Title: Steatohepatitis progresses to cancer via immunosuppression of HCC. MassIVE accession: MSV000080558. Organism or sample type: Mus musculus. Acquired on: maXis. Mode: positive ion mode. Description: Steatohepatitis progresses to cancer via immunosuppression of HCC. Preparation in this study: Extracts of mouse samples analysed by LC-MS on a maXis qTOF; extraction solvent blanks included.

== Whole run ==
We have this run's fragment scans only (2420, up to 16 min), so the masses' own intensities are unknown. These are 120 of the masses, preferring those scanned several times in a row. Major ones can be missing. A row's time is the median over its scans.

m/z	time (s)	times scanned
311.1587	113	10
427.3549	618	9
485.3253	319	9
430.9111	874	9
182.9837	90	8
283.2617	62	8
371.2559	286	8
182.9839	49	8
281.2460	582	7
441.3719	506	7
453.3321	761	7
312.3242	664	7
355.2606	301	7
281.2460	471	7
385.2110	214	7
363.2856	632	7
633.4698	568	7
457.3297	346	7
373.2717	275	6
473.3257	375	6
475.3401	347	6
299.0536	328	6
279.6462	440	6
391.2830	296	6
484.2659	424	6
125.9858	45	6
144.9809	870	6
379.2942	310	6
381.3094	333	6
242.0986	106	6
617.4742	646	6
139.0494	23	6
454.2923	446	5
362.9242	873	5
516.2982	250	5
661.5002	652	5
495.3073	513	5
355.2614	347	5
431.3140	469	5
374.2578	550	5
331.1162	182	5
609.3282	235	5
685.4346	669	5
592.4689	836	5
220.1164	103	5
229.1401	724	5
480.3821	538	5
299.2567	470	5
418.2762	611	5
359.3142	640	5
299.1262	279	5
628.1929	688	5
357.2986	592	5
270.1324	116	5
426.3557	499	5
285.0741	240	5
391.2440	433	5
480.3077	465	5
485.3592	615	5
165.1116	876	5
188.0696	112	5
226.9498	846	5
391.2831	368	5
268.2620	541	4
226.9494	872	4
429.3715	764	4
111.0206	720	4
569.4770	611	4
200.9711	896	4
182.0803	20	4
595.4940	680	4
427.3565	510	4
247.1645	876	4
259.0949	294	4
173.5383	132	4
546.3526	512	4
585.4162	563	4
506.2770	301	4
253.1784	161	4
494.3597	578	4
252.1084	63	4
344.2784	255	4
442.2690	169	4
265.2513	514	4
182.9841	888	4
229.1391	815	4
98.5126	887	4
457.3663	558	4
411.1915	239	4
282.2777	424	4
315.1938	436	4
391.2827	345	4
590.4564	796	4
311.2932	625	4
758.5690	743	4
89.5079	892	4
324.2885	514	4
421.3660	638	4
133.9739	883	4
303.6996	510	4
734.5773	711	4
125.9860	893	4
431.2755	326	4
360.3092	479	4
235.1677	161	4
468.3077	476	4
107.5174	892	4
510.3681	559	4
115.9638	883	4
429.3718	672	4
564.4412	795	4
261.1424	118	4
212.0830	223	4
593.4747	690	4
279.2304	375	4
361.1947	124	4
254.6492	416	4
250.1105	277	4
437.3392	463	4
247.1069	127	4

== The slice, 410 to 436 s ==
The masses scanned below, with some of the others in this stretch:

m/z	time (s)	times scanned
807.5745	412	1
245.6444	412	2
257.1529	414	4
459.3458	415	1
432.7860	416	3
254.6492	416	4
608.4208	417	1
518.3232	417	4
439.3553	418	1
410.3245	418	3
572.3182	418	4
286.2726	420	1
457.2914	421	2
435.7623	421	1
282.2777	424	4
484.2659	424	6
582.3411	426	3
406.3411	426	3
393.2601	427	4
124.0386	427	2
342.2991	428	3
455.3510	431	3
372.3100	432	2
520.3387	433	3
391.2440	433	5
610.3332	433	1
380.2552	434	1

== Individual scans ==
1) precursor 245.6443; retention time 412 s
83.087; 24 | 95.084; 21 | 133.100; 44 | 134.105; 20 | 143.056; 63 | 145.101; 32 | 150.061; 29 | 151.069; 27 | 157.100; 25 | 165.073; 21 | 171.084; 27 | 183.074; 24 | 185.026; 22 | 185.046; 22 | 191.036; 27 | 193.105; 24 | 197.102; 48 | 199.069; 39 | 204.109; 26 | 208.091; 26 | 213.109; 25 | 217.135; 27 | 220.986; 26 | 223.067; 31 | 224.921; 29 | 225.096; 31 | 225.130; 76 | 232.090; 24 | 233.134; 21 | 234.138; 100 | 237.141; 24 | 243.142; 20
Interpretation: No confident match or formula.

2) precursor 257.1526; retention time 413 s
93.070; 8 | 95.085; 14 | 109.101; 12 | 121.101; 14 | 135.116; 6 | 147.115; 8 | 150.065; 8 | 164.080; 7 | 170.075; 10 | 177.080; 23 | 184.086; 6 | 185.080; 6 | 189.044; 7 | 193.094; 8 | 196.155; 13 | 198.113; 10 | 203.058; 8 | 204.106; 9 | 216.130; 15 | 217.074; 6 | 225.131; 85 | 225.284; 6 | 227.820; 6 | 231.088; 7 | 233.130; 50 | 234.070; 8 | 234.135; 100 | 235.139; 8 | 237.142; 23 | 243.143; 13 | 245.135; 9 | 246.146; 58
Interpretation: Small ions: 147.115 C11H15+, 135.116 C10H15+, 121.101 C9H13+, 109.101 C8H13+, 95.085 C7H11+, 93.070 C7H9+.

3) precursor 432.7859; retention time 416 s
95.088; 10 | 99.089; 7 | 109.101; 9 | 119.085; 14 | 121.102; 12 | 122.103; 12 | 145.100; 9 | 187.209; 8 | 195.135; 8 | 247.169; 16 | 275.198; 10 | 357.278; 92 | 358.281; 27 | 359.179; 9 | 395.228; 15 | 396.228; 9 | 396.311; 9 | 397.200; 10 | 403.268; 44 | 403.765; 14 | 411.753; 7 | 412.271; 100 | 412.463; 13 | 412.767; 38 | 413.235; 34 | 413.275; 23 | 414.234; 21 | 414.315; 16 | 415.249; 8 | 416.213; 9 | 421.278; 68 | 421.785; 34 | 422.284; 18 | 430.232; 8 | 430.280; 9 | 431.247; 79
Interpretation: Small ions: 145.100 C11H13+, 119.085 C9H11+, 109.101 C8H13+.

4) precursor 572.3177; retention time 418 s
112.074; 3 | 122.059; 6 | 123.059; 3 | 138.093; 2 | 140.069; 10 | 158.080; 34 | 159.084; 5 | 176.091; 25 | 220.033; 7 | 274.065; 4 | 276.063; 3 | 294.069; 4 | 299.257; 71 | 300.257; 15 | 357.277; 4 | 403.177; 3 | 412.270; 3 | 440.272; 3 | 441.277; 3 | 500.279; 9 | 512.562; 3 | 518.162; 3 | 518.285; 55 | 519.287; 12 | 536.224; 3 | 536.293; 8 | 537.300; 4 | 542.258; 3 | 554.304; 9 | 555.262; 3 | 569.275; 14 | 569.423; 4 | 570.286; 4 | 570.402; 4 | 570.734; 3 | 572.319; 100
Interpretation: Mass differences fit H2O to 554.304, 2 H2O to 536.293, 3 H2O to 518.285.

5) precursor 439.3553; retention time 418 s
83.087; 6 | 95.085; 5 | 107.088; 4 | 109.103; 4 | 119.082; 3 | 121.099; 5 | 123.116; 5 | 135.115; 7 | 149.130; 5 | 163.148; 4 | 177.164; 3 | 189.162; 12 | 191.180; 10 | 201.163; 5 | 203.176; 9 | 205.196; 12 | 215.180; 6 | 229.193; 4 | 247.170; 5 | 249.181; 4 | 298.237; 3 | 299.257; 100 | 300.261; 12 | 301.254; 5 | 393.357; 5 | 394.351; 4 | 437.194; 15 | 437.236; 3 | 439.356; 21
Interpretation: The ion is C30H47O2+. This scan alone may not settle the call. Some main peaks are unassigned, so the spectrum may be mixed.

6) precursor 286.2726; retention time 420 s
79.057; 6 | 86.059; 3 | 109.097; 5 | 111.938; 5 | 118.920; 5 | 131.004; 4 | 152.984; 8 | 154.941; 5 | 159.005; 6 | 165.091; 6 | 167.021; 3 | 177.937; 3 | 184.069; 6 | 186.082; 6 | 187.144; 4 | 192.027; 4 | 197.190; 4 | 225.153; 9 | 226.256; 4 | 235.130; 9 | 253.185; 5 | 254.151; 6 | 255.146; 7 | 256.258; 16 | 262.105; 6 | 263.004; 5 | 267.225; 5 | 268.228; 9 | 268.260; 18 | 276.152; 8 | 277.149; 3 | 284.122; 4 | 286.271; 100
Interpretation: The ion is C17H36NO2+.

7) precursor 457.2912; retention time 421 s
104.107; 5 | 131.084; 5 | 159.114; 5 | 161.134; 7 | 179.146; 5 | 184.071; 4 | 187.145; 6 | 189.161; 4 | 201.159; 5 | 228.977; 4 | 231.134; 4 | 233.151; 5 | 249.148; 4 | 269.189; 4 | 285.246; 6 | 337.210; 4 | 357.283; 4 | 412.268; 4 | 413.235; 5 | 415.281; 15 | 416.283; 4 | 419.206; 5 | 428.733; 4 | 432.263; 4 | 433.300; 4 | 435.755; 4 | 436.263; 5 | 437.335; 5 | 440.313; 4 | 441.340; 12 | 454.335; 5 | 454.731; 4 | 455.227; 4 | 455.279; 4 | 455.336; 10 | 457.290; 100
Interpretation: Mass differences fit C2H2O to 415.281, CH3NO to 412.268. Small ions: 131.084 C10H11+, 104.107 C5H14NO+.

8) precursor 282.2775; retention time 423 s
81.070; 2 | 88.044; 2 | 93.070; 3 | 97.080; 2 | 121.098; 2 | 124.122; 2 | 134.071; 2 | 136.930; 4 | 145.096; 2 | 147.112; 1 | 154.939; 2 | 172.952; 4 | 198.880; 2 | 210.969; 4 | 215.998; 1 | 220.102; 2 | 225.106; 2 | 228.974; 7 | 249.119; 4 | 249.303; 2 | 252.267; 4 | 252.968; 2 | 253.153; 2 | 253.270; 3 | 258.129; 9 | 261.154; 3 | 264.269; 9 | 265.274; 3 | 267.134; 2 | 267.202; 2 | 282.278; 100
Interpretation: Tentative composition C18H36NO+.

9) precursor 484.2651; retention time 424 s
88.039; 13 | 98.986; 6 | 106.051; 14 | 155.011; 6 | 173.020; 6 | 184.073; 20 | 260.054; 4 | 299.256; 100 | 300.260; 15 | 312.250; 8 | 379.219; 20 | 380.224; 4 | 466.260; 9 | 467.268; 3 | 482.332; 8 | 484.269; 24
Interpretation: A weak lead: LPS 15:0, C21H42NO9P, [M+H]+. (p = 0.58).
Peak formulas, by exact mass:
484.269 C21H43NO9P+ (precursor)
312.250 C18H34NO3+
299.256 C18H35O3+
173.020 C3H10O6P+
88.039 C3H6NO2+

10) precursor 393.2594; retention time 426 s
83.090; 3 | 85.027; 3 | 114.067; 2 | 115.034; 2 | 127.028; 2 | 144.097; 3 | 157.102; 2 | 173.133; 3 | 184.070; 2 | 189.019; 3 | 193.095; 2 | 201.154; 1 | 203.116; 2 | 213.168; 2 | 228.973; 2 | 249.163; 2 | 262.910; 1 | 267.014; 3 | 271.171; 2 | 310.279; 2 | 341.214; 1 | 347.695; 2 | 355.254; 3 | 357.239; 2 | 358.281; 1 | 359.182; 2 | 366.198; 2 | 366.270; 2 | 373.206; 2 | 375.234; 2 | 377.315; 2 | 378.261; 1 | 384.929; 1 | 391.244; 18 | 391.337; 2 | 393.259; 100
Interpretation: Tentative composition C21H38NaO5+. This scan alone may not settle the call.

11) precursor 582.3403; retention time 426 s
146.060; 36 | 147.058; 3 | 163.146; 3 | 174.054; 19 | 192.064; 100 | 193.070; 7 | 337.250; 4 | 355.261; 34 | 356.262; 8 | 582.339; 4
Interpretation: C34H48NO7+; most likely C34H47NO7 as [M+H]+. No structure assigned. (p = 0.88). Class: Steroids and steroid derivatives. This scan alone may not settle the call.
Peak formulas, by exact mass:
582.339 C34H48NO7+ (precursor)
355.261 C24H35O2+
192.064 C10H10NO3+
174.054 C10H8NO2+
146.060 C9H8NO+
Possible structures for C34H47NO7 [M+H]+ (probability):
CC(CCC(=O)O)C1CCC2C3C(O)CC4CC(OC(=O)CC5C(=O)Nc6ccccc65)CCC4(C)C3CC(O)C12C (in silico): 0.13
none of these: 0.87

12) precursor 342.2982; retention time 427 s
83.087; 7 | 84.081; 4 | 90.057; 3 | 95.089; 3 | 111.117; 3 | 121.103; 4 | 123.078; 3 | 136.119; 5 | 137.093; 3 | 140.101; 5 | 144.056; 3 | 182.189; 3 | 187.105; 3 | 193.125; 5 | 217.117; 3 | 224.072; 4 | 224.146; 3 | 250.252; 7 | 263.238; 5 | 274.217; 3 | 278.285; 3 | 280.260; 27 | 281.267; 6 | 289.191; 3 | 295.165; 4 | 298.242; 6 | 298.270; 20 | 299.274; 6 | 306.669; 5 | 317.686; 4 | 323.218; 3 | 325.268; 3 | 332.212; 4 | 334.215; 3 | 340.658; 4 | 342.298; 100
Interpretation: Tentative composition C20H40NO3+.

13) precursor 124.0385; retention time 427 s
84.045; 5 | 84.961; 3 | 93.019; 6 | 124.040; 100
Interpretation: C6H6NO2+; most likely C6H5NO2 as [M+H]+. No structure assigned. (p = 0.71).
Peak formulas, by exact mass:
124.040 C6H6NO2+ (precursor)
93.019 C5H3NO+•
Possible structures for C6H5NO2 [M+H]+ (probability):
2-hydroxy-4-iminocyclohexa-2,5-dien-1-one, N=C1C=CC(=O)C(O)=C1: 0.07
2H-furo[3,2-d]oxazine, C1=NOC=C2OCC=C12: 0.03
none of these: 0.90

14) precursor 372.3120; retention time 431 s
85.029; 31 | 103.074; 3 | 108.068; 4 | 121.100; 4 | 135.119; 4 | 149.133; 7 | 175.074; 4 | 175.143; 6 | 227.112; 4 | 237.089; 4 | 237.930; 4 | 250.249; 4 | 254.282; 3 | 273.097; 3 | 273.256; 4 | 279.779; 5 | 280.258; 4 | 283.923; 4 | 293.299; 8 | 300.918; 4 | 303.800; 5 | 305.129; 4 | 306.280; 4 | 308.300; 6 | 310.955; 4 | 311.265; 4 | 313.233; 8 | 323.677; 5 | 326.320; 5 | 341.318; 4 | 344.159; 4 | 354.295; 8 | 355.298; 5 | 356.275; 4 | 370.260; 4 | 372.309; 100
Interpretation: The ion is C21H42NO4+. This scan alone may not settle the call.

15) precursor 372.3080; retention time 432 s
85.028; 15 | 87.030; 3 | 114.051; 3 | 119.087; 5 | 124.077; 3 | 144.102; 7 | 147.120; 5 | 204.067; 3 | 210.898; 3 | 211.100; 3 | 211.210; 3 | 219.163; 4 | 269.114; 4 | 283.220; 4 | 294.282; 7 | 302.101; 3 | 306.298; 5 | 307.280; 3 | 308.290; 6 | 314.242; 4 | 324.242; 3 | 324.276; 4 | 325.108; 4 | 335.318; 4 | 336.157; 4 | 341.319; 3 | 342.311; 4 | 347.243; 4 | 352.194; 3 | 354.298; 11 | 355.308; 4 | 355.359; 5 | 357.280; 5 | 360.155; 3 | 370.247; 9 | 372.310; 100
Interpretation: The ion is C21H42NO4+. This scan alone may not settle the call.

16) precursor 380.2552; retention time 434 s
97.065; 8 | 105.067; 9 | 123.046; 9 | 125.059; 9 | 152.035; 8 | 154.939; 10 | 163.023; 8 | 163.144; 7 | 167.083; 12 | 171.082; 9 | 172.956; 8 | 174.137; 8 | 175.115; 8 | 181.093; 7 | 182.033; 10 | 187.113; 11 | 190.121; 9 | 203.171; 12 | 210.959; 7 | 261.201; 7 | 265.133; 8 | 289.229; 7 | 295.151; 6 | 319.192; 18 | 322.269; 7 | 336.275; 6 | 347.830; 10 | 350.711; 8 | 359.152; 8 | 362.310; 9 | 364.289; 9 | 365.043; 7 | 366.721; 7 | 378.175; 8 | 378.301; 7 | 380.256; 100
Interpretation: Tentative composition C20H39KNO3+. This ion alone may not settle the call.

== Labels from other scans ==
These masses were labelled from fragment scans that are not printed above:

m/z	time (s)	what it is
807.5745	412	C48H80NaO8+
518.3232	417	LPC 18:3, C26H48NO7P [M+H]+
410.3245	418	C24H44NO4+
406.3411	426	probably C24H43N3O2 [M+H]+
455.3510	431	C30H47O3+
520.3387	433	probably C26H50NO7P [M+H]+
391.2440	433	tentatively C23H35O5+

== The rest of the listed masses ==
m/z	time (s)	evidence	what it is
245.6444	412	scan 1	unknown
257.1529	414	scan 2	unknown
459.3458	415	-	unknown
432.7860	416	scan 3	unknown
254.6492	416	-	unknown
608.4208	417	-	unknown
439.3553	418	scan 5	probably C30H47O2+ (the spectrum may be mixed)
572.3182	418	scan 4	unknown
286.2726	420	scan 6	probably C17H36NO2+
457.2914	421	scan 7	unknown
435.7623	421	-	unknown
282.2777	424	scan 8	tentatively C18H36NO+
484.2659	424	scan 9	tentatively LPS 15:0, C21H42NO9P [M+H]+
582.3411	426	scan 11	probably C34H47NO7 [M+H]+
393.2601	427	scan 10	tentatively C21H38NaO5+
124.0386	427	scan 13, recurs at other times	probably C6H5NO2 [M+H]+ (perhaps background, or a peak's tail)
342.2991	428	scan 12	tentatively C20H40NO3+
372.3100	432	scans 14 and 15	probably C21H42NO4+
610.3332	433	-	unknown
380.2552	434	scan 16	tentatively C20H39KNO3+